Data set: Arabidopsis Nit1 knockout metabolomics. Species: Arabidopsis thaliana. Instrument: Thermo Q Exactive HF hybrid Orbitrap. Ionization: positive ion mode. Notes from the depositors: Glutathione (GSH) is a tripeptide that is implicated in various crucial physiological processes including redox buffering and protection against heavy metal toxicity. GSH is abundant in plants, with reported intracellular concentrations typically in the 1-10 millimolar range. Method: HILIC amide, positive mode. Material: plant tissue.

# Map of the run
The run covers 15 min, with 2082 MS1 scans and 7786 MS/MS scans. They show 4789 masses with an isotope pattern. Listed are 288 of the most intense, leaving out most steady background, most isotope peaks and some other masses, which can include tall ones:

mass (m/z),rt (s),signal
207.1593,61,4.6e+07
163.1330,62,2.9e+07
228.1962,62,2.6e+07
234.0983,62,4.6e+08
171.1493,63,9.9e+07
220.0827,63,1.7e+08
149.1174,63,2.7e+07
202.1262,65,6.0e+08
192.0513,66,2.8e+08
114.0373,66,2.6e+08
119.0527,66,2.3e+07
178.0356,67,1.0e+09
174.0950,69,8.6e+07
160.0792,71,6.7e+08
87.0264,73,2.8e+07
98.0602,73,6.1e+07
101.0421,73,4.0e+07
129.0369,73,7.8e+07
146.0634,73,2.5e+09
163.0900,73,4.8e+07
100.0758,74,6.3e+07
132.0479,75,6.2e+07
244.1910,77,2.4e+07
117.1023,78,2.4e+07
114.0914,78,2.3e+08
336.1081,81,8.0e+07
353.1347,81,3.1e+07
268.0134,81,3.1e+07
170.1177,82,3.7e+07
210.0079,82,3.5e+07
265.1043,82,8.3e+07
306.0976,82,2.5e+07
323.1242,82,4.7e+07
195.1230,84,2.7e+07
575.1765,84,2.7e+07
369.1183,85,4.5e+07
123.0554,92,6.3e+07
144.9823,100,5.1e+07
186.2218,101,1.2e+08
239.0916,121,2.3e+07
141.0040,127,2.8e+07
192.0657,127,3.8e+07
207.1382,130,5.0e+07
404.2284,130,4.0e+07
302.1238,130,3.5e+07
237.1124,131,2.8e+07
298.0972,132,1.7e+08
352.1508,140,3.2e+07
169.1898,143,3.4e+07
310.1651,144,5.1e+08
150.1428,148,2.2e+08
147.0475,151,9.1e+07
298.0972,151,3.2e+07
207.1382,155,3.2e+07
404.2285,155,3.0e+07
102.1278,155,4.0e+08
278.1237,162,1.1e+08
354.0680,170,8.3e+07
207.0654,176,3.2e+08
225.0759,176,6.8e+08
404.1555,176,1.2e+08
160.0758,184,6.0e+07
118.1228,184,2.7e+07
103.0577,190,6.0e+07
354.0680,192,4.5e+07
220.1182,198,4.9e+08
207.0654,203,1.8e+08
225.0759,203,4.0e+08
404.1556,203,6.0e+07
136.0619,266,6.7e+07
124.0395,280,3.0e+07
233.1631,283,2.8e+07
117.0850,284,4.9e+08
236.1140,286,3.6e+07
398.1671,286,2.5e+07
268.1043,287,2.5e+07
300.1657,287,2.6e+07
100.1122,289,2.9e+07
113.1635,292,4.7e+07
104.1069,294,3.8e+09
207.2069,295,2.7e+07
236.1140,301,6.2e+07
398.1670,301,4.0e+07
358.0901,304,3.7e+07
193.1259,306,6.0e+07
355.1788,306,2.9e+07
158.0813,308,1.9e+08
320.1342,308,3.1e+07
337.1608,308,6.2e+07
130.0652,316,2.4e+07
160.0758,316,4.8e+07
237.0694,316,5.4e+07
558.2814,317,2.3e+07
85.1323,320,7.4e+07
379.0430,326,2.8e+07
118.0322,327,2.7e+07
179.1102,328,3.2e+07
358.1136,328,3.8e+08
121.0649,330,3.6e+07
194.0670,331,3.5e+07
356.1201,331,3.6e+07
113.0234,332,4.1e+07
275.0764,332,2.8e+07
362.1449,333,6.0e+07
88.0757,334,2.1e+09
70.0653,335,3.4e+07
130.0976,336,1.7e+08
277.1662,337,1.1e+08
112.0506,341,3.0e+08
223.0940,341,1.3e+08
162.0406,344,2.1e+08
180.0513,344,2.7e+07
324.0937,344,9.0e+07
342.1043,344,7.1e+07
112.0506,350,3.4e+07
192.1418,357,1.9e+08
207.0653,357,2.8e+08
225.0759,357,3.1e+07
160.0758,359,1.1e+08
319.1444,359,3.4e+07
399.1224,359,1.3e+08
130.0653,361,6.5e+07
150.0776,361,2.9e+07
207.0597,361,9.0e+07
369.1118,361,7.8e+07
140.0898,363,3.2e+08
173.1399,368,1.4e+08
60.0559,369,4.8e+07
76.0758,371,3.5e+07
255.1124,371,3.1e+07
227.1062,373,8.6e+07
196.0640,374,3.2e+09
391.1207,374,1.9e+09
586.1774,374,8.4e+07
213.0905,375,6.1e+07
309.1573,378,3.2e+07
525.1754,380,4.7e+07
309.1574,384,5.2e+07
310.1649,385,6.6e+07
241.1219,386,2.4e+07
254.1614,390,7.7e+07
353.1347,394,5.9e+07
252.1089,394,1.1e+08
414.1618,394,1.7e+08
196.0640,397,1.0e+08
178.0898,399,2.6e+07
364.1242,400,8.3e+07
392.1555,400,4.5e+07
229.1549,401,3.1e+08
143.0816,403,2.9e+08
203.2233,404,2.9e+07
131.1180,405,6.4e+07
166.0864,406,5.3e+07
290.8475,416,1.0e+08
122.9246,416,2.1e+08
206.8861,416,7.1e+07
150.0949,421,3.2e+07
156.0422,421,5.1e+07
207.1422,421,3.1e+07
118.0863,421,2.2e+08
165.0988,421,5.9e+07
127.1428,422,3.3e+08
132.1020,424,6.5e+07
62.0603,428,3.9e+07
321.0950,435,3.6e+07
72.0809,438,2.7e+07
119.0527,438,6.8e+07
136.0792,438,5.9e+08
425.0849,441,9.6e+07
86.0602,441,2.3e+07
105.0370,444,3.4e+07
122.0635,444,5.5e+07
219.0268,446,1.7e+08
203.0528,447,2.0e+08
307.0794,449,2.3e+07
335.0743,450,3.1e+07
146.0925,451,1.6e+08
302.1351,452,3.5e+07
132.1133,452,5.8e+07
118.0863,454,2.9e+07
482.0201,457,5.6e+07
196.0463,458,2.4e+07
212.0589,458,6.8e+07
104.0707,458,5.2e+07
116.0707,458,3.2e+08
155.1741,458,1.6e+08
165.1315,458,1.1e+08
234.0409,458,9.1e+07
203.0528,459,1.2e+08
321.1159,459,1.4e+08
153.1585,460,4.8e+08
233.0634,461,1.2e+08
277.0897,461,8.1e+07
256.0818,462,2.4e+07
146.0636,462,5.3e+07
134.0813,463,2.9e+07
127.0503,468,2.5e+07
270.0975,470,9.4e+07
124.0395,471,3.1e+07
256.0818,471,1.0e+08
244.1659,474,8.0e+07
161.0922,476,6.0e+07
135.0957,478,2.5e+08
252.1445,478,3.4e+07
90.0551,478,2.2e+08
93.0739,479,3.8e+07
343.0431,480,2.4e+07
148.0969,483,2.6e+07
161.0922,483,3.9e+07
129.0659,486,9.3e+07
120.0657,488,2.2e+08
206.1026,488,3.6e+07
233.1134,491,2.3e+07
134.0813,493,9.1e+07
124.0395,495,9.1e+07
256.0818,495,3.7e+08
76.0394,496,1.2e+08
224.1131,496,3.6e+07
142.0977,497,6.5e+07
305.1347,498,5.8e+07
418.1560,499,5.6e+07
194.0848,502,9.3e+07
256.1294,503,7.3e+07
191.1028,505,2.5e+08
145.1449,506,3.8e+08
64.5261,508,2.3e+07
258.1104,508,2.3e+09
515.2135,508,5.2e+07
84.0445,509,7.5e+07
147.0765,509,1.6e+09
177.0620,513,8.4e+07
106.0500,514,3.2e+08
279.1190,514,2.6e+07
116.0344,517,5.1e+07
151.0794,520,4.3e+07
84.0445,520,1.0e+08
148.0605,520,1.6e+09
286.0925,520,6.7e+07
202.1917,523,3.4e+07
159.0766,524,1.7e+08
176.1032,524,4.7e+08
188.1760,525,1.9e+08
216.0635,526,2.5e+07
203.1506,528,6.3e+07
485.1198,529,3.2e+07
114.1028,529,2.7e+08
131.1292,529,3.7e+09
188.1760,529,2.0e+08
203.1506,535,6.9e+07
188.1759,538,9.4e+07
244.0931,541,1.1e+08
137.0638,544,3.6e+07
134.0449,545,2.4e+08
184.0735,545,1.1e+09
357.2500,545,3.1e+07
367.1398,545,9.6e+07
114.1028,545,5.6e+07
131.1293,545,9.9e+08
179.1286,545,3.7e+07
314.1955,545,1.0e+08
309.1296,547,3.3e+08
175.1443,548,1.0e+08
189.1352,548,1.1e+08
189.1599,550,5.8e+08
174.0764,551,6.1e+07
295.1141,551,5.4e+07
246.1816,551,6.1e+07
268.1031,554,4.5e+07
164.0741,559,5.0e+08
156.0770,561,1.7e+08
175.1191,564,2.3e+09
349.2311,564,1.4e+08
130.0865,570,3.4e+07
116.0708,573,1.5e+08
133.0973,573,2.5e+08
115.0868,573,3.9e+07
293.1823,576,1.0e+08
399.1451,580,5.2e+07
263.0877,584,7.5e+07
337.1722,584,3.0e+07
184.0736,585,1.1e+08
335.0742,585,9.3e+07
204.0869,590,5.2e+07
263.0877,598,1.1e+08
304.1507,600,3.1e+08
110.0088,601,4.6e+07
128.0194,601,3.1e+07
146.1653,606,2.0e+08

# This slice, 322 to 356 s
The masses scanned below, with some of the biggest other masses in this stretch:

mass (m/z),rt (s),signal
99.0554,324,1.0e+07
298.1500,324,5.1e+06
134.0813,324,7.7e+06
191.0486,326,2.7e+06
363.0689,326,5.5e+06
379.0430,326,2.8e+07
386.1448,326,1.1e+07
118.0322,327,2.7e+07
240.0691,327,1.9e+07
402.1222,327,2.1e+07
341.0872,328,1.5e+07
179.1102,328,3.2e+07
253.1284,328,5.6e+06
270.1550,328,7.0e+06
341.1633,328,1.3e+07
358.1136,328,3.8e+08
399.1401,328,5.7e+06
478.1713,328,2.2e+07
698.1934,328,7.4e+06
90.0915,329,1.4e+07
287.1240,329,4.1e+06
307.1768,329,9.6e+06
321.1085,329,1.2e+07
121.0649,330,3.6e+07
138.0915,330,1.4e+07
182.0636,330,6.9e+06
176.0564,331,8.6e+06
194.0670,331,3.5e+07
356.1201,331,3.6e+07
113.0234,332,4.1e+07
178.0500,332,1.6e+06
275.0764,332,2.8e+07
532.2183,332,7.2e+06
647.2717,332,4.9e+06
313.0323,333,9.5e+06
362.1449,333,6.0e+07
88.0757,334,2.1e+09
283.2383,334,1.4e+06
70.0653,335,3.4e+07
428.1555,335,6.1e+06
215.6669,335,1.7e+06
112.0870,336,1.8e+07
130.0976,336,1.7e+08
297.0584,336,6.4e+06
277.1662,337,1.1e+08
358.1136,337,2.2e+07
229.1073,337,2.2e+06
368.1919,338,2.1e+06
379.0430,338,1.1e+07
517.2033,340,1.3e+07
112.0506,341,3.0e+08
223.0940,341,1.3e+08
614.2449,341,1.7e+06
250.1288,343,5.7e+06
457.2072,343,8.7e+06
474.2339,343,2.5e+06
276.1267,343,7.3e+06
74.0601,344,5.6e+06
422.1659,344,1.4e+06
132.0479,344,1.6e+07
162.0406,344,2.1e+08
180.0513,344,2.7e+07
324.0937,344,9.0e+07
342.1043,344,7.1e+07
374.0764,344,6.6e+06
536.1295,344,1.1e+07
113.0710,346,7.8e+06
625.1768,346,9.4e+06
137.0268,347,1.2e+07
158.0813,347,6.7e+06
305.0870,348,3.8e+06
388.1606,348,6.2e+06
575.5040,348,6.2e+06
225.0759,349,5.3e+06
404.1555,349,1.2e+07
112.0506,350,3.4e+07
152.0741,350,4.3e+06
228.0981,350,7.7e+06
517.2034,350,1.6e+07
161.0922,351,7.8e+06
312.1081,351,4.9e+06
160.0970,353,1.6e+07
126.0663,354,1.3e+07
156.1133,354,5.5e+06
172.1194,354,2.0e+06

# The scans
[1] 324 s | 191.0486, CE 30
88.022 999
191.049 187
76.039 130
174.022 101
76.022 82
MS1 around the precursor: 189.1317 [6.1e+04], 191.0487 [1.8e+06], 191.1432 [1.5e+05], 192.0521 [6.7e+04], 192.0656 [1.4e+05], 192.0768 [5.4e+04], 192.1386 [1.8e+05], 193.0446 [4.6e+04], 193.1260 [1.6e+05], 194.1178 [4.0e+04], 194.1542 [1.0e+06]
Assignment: Likely formula C6H10N2O3S ([M+H]+, ion C6H11N2O3S+). Class: Carboxylic acids and derivatives.
Assigned peaks: 191.049: precursor; 174.022: C6H8NO3S+ loss of NH3; 88.022: C3H6NS+ loss of C3H5NO3; 76.039: C2H6NO2+ loss of C4H5NOS; 76.022: C2H6NS+ loss of C4H5NO3
Structure candidates for C6H10N2O3S [M+H]+, most likely first: 0.19 2-[[(4R)-1,3-thiazolidine-4-carbonyl]amino]acetic acid, O=C(O)CNC(=O)C1CSCN1 (in silico); 0.81 none of these

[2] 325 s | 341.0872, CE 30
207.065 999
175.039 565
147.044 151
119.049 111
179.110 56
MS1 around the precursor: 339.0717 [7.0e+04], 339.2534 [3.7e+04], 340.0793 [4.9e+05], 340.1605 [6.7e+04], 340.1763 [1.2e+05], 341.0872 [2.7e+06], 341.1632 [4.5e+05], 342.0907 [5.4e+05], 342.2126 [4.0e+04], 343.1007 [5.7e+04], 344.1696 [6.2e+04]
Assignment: Tentative: Sinapoyl malate (C15H16O9, [M+H]+), COc1cc(C=CC(=O)OC(CC(=O)O)C(=O)O)cc(OC)c1O, or a close isomer. Class: Phenylpropanoids and polyketides / Cinnamic acids and derivatives.
Assigned peaks: 207.065: C11H11O4+ loss of C4H6O5; 175.039: C10H7O3+ loss of C5H10O6; 147.044: C9H7O2+ loss of C6H10O7; 119.049: C8H7O+

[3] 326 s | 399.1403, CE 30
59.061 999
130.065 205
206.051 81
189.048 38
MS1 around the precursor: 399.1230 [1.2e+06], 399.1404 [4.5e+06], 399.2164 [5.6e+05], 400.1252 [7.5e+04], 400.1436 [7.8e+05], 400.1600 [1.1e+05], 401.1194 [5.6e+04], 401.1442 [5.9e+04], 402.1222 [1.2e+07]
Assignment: Ion formula C17H23N2O9+; adduct and structure open. Another ion of the same compound would help confirm this.
Assigned peaks: 130.065: C9H8N+; 59.061: C2H7N2+

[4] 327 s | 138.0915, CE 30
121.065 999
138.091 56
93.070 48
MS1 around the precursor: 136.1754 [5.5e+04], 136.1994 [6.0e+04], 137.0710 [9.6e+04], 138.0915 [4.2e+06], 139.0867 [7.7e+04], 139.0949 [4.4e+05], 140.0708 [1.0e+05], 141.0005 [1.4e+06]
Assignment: Ion formula C8H12NO+; adduct and structure open.
Assigned peaks: 138.091: precursor; 121.065: C8H9O+ loss of NH3; 93.070: C7H9+ loss of CH3NO

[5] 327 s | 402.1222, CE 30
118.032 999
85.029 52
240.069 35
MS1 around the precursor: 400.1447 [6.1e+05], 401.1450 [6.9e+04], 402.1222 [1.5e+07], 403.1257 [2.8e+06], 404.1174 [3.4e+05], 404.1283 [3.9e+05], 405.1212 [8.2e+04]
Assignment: Ion formula C17H24NO8S+; adduct and structure open.
Assigned peaks: 118.032: C4H8NOS+; 85.029: C4H5O2+

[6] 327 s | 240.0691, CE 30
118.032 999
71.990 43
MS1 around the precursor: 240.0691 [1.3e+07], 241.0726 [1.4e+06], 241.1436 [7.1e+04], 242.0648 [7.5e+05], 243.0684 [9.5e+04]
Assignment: Likely formula C11H13NO3S ([M+H]+, ion C11H14NO3S+). Class: Benzene and substituted derivatives.
Assigned peaks: 118.032: C4H8NOS+ loss of C7H6O2; 71.990: C2H2NS+ loss of C9H12O3

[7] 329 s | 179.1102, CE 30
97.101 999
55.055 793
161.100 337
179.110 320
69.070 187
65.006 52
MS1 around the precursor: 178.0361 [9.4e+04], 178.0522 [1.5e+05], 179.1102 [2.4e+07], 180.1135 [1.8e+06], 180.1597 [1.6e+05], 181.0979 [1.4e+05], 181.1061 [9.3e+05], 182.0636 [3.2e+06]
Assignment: Ion formula C8H19O2S+; adduct and structure open. Class: Sulfoxides.
Assigned peaks: 179.110: precursor; 161.100: C8H17OS+ loss of H2O; 97.101: C7H13+; 69.070: C5H9+; 65.006: CH5OS+ loss of C7H14O; 55.055: C4H7+

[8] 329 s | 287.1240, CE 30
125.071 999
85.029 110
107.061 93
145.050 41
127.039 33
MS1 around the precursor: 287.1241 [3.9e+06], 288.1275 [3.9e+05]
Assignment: Likely formula C12H18N2O6 ([M+H]+, ion C12H19N2O6+).
Assigned peaks: 145.050: C6H9O4+ loss of C6H10N2O2; 125.071: C6H9N2O+ loss of C6H10O5; 107.061: C6H7N2+ loss of C6H12O6; 85.029: C4H5O2+

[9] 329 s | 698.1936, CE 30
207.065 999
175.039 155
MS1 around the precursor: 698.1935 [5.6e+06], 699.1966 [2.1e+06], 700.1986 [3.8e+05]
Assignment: Comes out with scan 2, and together they fit one molecule, C15H16O9, as [M+H]+ there and [2M+NH4]+ here. The ion is then C30H36NO18+.
Assigned peaks: 207.065: C11H11O4+; 175.039: C10H7O3+

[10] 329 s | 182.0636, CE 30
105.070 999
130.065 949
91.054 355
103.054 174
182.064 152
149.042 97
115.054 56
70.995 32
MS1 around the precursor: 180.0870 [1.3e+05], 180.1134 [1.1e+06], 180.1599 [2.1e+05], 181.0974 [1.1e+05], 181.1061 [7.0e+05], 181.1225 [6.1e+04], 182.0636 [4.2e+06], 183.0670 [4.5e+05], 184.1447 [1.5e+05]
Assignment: Likely formula C9H11NOS ([M+H]+, ion C9H12NOS+). Class: Benzene and substituted derivatives.
Assigned peaks: 182.064: precursor; 130.065: C9H8N+; 115.054: C9H7+; 105.070: C8H9+ loss of CH3NOS; 103.054: C8H7+ loss of CH5NOS; 91.054: C7H7+ loss of C2H5NOS
Structure candidates for C9H11NOS [M+H]+, most likely first: 0.49 N-hydroxy-3-phenylpropanethioamide, ONC(=S)CCc1ccccc1; 0.51 none of these

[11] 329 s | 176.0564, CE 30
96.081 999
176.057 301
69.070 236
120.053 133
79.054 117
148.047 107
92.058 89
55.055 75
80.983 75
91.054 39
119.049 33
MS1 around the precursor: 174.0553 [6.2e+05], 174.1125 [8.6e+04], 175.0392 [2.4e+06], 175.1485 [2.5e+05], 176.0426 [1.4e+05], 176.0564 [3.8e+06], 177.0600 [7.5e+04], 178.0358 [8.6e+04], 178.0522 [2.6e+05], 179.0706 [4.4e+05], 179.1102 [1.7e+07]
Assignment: Likely formula C7H13NS2 ([M+H]+, ion C7H14NS2+).
Assigned peaks: 176.057: precursor; 96.081: C6H10N+ loss of CH4S2; 80.983: CH5S2+ loss of C6H9N; 79.054: C6H7+; 69.070: C5H9+ loss of C2H5NS2; 55.055: C4H7+ loss of C3H7NS2
Structure candidates for C7H13NS2 [M+H]+, most likely first: 0.16 CSSCCCCCC#N (in silico); 0.84 none of these

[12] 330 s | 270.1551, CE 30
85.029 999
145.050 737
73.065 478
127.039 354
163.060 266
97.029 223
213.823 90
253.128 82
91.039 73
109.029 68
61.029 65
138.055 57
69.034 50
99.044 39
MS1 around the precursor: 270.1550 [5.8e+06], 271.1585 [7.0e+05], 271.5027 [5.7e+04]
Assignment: Likely formula C10H20O7 ([M+NH4]+, ion C10H24NO7+).
Assigned peaks: 253.128: C10H21O7+ loss of NH3; 145.050: C6H9O4+; 127.039: C6H7O3+; 109.029: C6H5O2+; 97.029: C5H5O2+; 91.039: C3H7O3+ loss of C7H17NO4; 85.029: C4H5O2+; 73.065: C4H9O+ loss of C6H15NO6; 69.034: C4H5O+; 61.029: C2H5O2+
Structure candidates for C10H20O7 [M+NH4]+, most likely first: 0.08 2,3-Butanediol glucoside, CC(O)C(C)OC1OC(CO)C(O)C(O)C1O; 0.05 2-(3-hydroxybutoxy)-6-(hydroxymethyl)oxane-3,4,5-triol, CC(O)CCOC1OC(CO)C(O)C(O)C1O; 0.87 none of these

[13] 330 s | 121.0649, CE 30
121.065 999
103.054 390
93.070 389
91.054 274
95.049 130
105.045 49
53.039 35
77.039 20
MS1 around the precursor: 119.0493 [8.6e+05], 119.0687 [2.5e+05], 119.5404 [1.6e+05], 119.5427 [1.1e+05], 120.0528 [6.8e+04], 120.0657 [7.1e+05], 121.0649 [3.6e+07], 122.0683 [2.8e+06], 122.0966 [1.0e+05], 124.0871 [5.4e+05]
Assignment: Ion formula C8H9O+; adduct and structure open.
Assigned peaks: 121.065: precursor; 103.054: C8H7+ loss of H2O; 95.049: C6H7O+ loss of C2H2; 93.070: C7H9+ loss of CO; 91.054: C7H7+ loss of CH2O; 77.039: C6H5+ loss of C2H4O; 53.039: C4H5+ loss of C4H4O

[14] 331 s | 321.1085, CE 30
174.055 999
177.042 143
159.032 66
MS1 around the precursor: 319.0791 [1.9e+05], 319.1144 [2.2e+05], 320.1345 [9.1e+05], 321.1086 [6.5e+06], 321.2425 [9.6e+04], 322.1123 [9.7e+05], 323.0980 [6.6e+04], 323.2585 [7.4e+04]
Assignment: Likely formula C15H16N2O6 ([M+H]+, ion C15H17N2O6+). Class: Carboxylic acids and derivatives.
Assigned peaks: 177.042: C9H7NO3+•; 174.055: C10H8NO2+ loss of C5H9NO4
Structure candidates for C15H16N2O6 [M+H]+, most likely first: 0.20 COn1cc(C(=O)NC(CCC(=O)O)C(=O)O)c2ccccc21 (in silico); 0.03 COc1cccc2[nH]cc(C(=O)NC(CCC(=O)O)C(=O)O)c12 (in silico); 0.77 none of these

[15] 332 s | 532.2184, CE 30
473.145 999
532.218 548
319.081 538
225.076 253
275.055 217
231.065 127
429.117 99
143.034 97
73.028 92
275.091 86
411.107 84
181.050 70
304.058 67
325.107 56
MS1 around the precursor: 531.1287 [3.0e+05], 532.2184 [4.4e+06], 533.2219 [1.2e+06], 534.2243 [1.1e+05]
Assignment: Best ion formula, uncertain: C27H34NO10+.
Assigned peaks: 532.218: precursor; 473.145: C24H25O10+ loss of C3H9N; 429.117: C22H21O9+ loss of C5H13NO; 325.107: C19H17O5+; 319.081: C16H15O7+; 275.091: C15H15O5+; 275.055: C14H11O6+; 231.065: C13H11O4+; 225.076: C11H13O5+; 181.050: C9H9O4+; 143.034: C6H7O4+; 73.028: C3H5O2+

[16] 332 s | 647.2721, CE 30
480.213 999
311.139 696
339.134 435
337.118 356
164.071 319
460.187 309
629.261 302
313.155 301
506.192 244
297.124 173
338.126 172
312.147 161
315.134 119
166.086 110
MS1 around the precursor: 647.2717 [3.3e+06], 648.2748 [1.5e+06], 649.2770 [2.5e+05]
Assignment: Likely formula C34H38N4O9 ([M+H]+, ion C34H39N4O9+). Class: Tetrapyrroles and derivatives.
Assigned peaks: 629.261: C34H37N4O8+ loss of H2O; 506.192: C27H28N3O7+ loss of C7H11NO2; 480.213: C26H30N3O6+ loss of C8H9NO3; 460.187: C26H26N3O5+ loss of C8H13NO4; 339.134: C19H19N2O4+; 338.126: C19H18N2O4+•; 337.118: C19H17N2O4+; 315.134: C17H19N2O4+; 313.155: C18H21N2O3+; 312.147: C18H20N2O3+•; 311.139: C18H19N2O3+; 297.124: C17H17N2O3+; 166.086: C9H12NO2+; 164.071: C9H10NO2+

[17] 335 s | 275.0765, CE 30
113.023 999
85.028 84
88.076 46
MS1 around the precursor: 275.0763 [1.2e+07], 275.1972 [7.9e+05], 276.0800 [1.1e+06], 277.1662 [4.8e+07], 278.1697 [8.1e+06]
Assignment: Tentatively Erigeroside, O=c1ccocc1OC1OC(CO)C(O)C(O)C1O or a related isomer (C11H14O8, [M+H]+). Class: Organooxygen compounds.
Assigned peaks: 113.023: C5H5O3+ loss of C6H10O5; 85.028: C4H5O2+ loss of C7H10O6

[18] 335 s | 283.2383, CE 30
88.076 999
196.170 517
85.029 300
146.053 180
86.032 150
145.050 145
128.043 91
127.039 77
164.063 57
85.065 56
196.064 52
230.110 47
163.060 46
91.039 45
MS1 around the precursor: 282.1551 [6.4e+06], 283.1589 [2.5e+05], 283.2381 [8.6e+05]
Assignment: By mass alone: 88.076 C4H10NO+, 85.065 C5H9O+, 85.029 C4H5O2+. Tentative formulas, best first: C16H31N2O2+, score 0.35. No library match.

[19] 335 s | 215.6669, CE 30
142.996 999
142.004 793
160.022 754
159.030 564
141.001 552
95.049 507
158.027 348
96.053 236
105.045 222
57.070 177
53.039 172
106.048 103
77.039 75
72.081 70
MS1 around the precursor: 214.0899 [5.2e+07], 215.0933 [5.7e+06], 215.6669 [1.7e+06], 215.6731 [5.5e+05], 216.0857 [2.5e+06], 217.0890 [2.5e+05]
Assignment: Formula: undetermined. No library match. The spectrum may be mixed.

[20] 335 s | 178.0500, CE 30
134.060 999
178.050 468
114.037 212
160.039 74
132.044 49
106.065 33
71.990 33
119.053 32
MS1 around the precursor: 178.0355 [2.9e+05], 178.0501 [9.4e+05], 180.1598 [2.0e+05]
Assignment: Likely formula C9H7NO3 ([M+H]+, ion C9H8NO3+).
Assigned peaks: 178.050: precursor; 160.039: C9H6NO2+ loss of H2O; 134.060: C8H8NO+ loss of CO2; 132.044: C8H6NO+ loss of CH2O2

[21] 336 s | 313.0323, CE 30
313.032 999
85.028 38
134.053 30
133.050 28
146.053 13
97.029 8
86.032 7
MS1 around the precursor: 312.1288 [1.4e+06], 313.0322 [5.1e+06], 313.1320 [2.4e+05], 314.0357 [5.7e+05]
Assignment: Elutes with scan 17, and together they fit one molecule, C11H14O8, as [M+H]+ there and [M+K]+ here. So this ion is probably C11H14KO8+.
Assigned peaks: 313.032: precursor; 133.050: C5H9O4+ loss of C6H5KO4; 97.029: C5H5O2+; 85.028: C4H5O2+

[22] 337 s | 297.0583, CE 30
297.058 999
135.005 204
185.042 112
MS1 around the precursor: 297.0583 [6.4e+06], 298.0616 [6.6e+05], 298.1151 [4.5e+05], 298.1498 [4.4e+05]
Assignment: Likely formula C11H14O8 ([M+Na]+, ion C11H14NaO8+). Class: Organooxygen compounds.
Assigned peaks: 297.058: precursor; 185.042: C6H10NaO5+ loss of C5H4O3; 135.005: C5H4NaO3+ loss of C6H10O5
Structure candidates for C11H14O8 [M+Na]+, most likely first: 0.49 Erigeroside, O=c1ccocc1OC1OC(CO)C(O)C(O)C1O; 0.51 none of these

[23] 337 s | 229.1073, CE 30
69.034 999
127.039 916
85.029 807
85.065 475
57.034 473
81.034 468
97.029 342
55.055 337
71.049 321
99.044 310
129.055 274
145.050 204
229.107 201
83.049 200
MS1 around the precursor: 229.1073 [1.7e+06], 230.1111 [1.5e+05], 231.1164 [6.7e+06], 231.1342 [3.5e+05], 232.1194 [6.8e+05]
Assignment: Ion formula C11H17O5+; adduct and structure open.
Assigned peaks: 229.107: precursor; 145.050: C6H9O4+ loss of C5H8O; 129.055: C6H9O3+ loss of C5H8O2; 127.039: C6H7O3+ loss of C5H10O2; 99.044: C5H7O2+ loss of C6H10O3; 97.029: C5H5O2+ loss of C6H12O3; 85.065: C5H9O+ loss of C6H8O4; 85.029: C4H5O2+ loss of C7H12O3; 83.049: C5H7O+ loss of C6H10O4; 81.034: C5H5O+ loss of C6H12O4; 71.049: C4H7O+ loss of C7H10O4; 69.034: C4H5O+ loss of C7H12O4; 57.034: C3H5O+ loss of C8H12O4; 55.055: C4H7+ loss of C7H10O5

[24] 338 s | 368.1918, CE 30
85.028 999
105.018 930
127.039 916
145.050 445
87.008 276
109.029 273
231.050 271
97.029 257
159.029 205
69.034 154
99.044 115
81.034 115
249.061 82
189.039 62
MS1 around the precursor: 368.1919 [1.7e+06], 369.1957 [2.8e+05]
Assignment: Likely formula C15H26O9 ([M+NH4]+, ion C15H30NO9+). Class: Fatty Acyls.
Assigned peaks: 189.039: C7H9O6+; 159.029: C6H7O5+; 145.050: C6H9O4+; 127.039: C6H7O3+; 109.029: C6H5O2+; 105.018: C3H5O4+; 99.044: C5H7O2+; 97.029: C5H5O2+; 87.008: C3H3O3+; 85.028: C4H5O2+; 81.034: C5H5O+; 69.034: C4H5O+
Structure candidates for C15H26O9 [M+NH4]+, most likely first: 0.18 CCCCCCOC1OC(COC(=O)CC(=O)O)C(O)C(O)C1O (in silico); 0.82 none of these

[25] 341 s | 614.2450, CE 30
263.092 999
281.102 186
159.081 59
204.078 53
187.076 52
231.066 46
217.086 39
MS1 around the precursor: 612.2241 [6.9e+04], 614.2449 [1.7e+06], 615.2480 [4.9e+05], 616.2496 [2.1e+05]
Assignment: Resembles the [M+NH4]+ spectrum of a known compound (COc1cc(C2c3cc(OC)c(OC4OC(CO)C(O)C(O)C4O)c(OC)c3CC(CO)C2CO)cc(OC)c1O, m/z 600.2651); the precursor differs by +O -H2. 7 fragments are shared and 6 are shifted. So [M+NH4]+ of C28H36O14. Likely change: CH2 oxidized to a carbonyl. The link is tentative.
Assigned peaks: 281.102: C14H17O6+; 263.092: C14H15O5+; 231.066: C13H11O4+; 217.086: C13H13O3+; 187.076: C12H11O2+; 159.081: C11H11O+

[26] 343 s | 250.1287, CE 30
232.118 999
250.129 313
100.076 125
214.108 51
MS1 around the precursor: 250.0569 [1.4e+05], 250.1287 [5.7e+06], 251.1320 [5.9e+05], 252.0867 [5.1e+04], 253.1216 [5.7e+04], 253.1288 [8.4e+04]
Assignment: Likely formula C10H19NO6 ([M+H]+, ion C10H20NO6+).
Assigned peaks: 250.129: precursor; 232.118: C10H18NO5+ loss of H2O; 214.108: C10H16NO4+ loss of 2 H2O; 100.076: C5H10NO+ loss of C5H10O5
Structure candidates for C10H19NO6 [M+H]+, most likely first: 0.25 1-deoxy-1-(4-morpholinyl)-alpha-d-fructopyranose, OC1COC(O)(CN2CCOCC2)C(O)C1O; 0.08 OCC1OC(O)(CN2CCOCC2)C(O)C1O; 0.03 OCC1OC(O)C(N2CCOCC2)C(O)C1O (in silico); 0.64 none of these

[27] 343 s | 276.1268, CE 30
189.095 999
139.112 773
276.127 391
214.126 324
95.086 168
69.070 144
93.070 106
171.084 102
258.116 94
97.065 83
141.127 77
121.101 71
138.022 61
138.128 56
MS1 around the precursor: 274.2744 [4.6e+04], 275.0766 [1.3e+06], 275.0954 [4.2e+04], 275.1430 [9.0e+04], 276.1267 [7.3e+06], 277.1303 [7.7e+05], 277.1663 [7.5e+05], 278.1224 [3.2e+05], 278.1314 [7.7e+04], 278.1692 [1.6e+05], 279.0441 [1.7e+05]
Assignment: Ion formula C12H22NO4S+; adduct and structure open. Class: Carboxylic acids and derivatives.
Assigned peaks: 276.127: precursor; 258.116: C12H20NO3S+ loss of H2O; 214.126: C11H20NOS+ loss of CH2O3; 189.095: C9H17O2S+ loss of C3H5NO2; 171.084: C9H15OS+ loss of C3H7NO3; 141.127: C9H17O+ loss of C3H5NO3S; 139.112: C9H15O+ loss of C3H7NO3S; 138.128: C9H16N+ loss of C3H6O4S; 138.022: C3H8NO3S+ loss of C9H14O; 121.101: C9H13+ loss of C3H9NO4S; 97.065: C6H9O+ loss of C6H13NO3S; 95.086: C7H11+ loss of C5H11NO4S; 93.070: C7H9+ loss of C5H13NO4S; 69.070: C5H9+

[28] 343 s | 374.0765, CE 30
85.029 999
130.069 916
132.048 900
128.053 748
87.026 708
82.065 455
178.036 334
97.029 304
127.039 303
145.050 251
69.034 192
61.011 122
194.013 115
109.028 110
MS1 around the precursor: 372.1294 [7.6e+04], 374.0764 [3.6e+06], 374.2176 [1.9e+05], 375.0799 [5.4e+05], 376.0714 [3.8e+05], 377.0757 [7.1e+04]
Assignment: Likely formula C12H23NO6S3 ([M+H]+, ion C12H24NO6S3+). Class: Organooxygen compounds.
Assigned peaks: 194.013: C5H8NO5S+ loss of C7H16OS2; 145.050: C6H9O4+; 132.048: C5H10NOS+; 130.069: C6H12NS+; 128.053: C6H10NS+; 127.039: C6H7O3+; 109.028: C6H5O2+; 97.029: C5H5O2+; 87.026: C4H7S+; 85.029: C4H5O2+; 82.065: C5H8N+; 69.034: C4H5O+; 61.011: C2H5S+
Structure candidates for C12H23NO6S3 [M+H]+, most likely first: 0.11 CSCCCCC(=NSO)SC1OC(CO)C(O)C(O)C1O (in silico); 0.89 none of these

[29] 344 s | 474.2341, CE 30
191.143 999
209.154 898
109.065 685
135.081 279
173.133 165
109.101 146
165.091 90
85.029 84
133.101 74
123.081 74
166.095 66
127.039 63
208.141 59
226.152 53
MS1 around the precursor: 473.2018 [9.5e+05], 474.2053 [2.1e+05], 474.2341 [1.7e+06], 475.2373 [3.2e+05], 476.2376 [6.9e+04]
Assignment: Likely formula C22H32O10 ([M+NH4]+, ion C22H36NO10+).
Assigned peaks: 209.154: C13H21O2+; 191.143: C13H19O+; 173.133: C13H17+; 165.091: C10H13O2+; 135.081: C9H11O+; 133.101: C10H13+; 127.039: C6H7O3+; 123.081: C8H11O+; 109.101: C8H13+; 109.065: C7H9O+; 85.029: C4H5O2+

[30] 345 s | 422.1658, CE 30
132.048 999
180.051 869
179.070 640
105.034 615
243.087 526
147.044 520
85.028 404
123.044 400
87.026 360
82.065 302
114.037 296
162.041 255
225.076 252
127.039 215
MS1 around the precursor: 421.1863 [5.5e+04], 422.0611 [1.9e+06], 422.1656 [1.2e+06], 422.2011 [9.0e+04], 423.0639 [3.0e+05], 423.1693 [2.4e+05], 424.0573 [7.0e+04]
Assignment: Ion formula C17H28NO11+; adduct and structure open. The spectrum may be mixed.
Assigned peaks: 243.087: C11H15O6+ loss of C6H13NO5; 225.076: C11H13O5+ loss of C6H15NO6; 180.051: C5H10NO6+; 179.070: C10H11O3+; 162.041: C5H8NO5+; 147.044: C9H7O2+; 127.039: C6H7O3+; 123.044: C7H7O2+; 105.034: C7H5O+; 85.028: C4H5O2+

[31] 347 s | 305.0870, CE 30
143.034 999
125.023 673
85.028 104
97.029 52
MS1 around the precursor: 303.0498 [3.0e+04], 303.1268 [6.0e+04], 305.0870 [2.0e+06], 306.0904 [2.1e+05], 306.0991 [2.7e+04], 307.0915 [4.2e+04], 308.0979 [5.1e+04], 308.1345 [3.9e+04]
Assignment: Likely formula C12H16O9 ([M+H]+, ion C12H17O9+).
Assigned peaks: 143.034: C6H7O4+ loss of C6H10O5; 125.023: C6H5O3+ loss of C6H12O6; 97.029: C5H5O2+; 85.028: C4H5O2+

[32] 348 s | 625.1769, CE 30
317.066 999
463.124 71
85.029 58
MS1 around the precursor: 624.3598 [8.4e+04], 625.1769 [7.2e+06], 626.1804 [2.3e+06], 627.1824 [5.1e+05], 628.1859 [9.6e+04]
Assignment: Ion formula C28H33O16+; adduct and structure open. Class: Flavonoids.
Assigned peaks: 463.124: C22H23O11+ loss of C6H10O5; 317.066: C16H13O7+; 85.029: C4H5O2+

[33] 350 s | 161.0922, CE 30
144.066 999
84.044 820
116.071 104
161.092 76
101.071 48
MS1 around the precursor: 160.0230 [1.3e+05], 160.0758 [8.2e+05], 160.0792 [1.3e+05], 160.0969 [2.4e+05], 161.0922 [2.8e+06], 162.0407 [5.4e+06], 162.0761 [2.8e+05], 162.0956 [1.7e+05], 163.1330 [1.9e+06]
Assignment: Ion formula C6H13N2O3+; adduct and structure open. Class: Carboxylic acids and derivatives.
Assigned peaks: 161.092: precursor; 144.066: C6H10NO3+ loss of NH3; 116.071: C5H10NO2+ loss of CH3NO; 101.071: C4H9N2O+ loss of C2H4O2; 84.044: C4H6NO+ loss of C2H7NO2

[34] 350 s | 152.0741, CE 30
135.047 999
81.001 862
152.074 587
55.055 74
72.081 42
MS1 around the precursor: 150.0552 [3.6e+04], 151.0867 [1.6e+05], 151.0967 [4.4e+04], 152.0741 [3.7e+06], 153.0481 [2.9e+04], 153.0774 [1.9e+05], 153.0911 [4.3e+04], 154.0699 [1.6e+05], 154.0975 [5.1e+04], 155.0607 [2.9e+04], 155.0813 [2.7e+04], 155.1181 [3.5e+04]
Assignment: Ion formula C5H14NO2S+; adduct and structure open. Class: Sulfonyls.
Assigned peaks: 152.074: precursor; 135.047: C5H11O2S+ loss of NH3; 81.001: CH5O2S+ loss of C4H9N; 72.081: C4H10N+ loss of CH4O2S; 55.055: C4H7+

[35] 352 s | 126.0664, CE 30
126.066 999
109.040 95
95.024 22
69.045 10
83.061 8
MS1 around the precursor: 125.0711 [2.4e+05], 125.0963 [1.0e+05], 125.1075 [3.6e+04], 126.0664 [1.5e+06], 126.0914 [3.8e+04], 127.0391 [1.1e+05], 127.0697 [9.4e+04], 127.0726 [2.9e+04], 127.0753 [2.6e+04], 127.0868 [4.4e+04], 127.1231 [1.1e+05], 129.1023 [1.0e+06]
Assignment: Likely formula C5H7N3O ([M+H]+, ion C5H8N3O+). Class: Diazines.
Assigned peaks: 126.066: precursor; 109.040: C5H5N2O+ loss of NH3; 95.024: C4H3N2O+ loss of CH5N; 83.061: C4H7N2+ loss of HNCO; 69.045: C3H5N2+ loss of C2H3NO
Structure candidates for C5H7N3O [M+H]+, most likely first: 0.30 3-Methylcytosine, Cn1c(N)ccnc1=O; 0.04 2-methoxypyrimidin-4-amine, COc1nccc(N)n1; 0.66 none of these

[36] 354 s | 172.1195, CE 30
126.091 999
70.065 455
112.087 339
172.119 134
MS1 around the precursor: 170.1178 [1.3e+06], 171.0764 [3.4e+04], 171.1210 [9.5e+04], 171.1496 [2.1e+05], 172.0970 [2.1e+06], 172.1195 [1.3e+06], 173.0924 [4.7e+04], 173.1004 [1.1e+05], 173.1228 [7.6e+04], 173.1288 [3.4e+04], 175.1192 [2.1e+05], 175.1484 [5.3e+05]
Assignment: Best ion formula, uncertain: C6H14N5O+. The call may need more than this one scan. The spectrum may be mixed.

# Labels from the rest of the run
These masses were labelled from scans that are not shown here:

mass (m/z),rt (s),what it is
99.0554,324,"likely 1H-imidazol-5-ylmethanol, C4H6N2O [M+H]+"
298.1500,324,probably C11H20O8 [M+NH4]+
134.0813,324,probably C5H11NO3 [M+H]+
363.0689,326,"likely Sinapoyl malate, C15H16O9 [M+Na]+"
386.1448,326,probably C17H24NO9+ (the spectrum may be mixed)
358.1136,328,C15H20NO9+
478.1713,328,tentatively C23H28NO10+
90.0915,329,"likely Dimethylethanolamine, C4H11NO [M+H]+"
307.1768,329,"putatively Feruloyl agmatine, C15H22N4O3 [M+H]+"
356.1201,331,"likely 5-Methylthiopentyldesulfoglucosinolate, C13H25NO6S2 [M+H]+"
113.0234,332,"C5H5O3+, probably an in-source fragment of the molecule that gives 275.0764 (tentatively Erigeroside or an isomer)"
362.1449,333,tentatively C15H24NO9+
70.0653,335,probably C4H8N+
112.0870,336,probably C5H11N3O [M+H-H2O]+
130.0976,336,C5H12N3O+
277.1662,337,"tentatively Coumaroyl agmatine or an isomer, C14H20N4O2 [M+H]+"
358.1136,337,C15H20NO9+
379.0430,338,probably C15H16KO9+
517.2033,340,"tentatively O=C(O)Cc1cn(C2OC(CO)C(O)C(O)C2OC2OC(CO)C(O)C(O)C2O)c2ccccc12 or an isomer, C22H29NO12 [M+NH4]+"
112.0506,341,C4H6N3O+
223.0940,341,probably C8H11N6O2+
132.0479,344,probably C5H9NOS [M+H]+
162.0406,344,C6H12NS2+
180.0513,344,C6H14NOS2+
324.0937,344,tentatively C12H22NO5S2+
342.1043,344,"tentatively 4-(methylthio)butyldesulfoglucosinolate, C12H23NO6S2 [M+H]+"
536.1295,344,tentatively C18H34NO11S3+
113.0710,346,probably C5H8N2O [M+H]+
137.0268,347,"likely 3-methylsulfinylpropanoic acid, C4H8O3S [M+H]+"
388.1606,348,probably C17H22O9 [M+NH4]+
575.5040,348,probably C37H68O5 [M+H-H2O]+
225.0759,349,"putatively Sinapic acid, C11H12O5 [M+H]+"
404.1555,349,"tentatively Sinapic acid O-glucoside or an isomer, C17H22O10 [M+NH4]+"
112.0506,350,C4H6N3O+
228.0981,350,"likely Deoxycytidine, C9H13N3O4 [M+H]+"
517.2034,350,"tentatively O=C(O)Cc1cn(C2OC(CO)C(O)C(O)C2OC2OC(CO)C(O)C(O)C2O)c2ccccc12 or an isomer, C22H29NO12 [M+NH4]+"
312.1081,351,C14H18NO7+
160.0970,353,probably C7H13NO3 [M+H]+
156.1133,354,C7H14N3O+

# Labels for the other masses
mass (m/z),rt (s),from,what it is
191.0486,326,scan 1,probably C6H10N2O3S [M+H]+
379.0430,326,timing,probably [M+K]+ of the molecule that gives 363.0689 (likely Sinapoyl malate)
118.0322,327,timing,probably an in-source fragment of the molecule that gives 240.0691 (C11H13NO3S)
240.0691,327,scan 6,probably C11H13NO3S [M+H]+
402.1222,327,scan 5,C17H24NO8S+
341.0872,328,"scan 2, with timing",probably [M+H]+ of the molecule that gives 363.0689 (likely Sinapoyl malate)
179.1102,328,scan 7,C8H19O2S+
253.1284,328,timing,probably [M+H]+ of the molecule that gives 270.1550 (C10H20O7)
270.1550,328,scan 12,probably C10H20O7 [M+NH4]+
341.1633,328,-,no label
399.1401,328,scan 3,probably C17H23N2O9+
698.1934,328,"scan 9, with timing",probably [2M+NH4]+ of the molecule that gives 358.1136 (C15H16O9)
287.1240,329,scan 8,probably C12H18N2O6 [M+H]+
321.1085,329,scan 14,probably C15H16N2O6 [M+H]+
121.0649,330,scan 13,C8H9O+
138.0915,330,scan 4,C8H12NO+
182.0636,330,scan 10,probably C9H11NOS [M+H]+
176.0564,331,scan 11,probably C7H13NS2 [M+H]+
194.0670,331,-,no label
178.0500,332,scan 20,probably C9H7NO3 [M+H]+
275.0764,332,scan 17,"tentatively Erigeroside or an isomer, C11H14O8 [M+H]+"
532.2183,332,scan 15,tentatively C27H34NO10+
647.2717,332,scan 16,probably C34H38N4O9 [M+H]+
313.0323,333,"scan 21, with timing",probably [M+K]+ of the molecule that gives 275.0764 (tentatively Erigeroside or an isomer)
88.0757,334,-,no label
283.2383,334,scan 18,no label
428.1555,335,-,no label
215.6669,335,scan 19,no label
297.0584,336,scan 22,probably C11H14O8 [M+Na]+
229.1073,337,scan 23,C11H17O5+
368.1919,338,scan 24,probably C15H26O9 [M+NH4]+
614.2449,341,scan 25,probably C28H36O14 [M+NH4]+
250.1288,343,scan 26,probably C10H19NO6 [M+H]+
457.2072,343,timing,probably [M+H]+ of the molecule that gives 474.2339 (C22H32O10)
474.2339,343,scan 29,probably C22H32O10 [M+NH4]+
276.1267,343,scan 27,C12H22NO4S+
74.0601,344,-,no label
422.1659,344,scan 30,C17H28NO11+ (the spectrum may be mixed)
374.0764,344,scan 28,probably C12H23NO6S3 [M+H]+
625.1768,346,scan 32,C28H33O16+
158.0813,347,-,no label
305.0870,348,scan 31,probably C12H16O9 [M+H]+
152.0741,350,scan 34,C5H14NO2S+
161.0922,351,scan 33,C6H13N2O3+
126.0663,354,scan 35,probably C5H7N3O [M+H]+
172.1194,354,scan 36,tentatively C6H14N5O+ (the spectrum may be mixed)

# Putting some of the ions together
- At 326 s, 3 masses probably come from one molecule, likely Sinapoyl malate (C15H16O9): 363.0689 [M+Na]+, 341.0872 [M+H]+ and 379.0430 [M+K]+.
- At 327 s, 2 masses probably come from one molecule, C11H13NO3S: 240.0691 [M+H]+ and 118.0322 fragment.
- At 328 s, 2 masses probably come from one molecule, C10H20O7: 270.1550 [M+NH4]+ and 253.1284 [M+H]+.
- At 328 s, 2 masses probably come from one molecule, C15H16O9: 358.1136 [M+NH4]+ and 698.1934 [2M+NH4]+.
- At 332 s, 3 masses probably come from one molecule, tentatively Erigeroside or an isomer (C11H14O8): 275.0764 [M+H]+, 313.0323 [M+K]+ and 113.0234 fragment.
- At 343 s, 2 masses probably come from one molecule, C22H32O10: 474.2339 [M+NH4]+ and 457.2072 [M+H]+.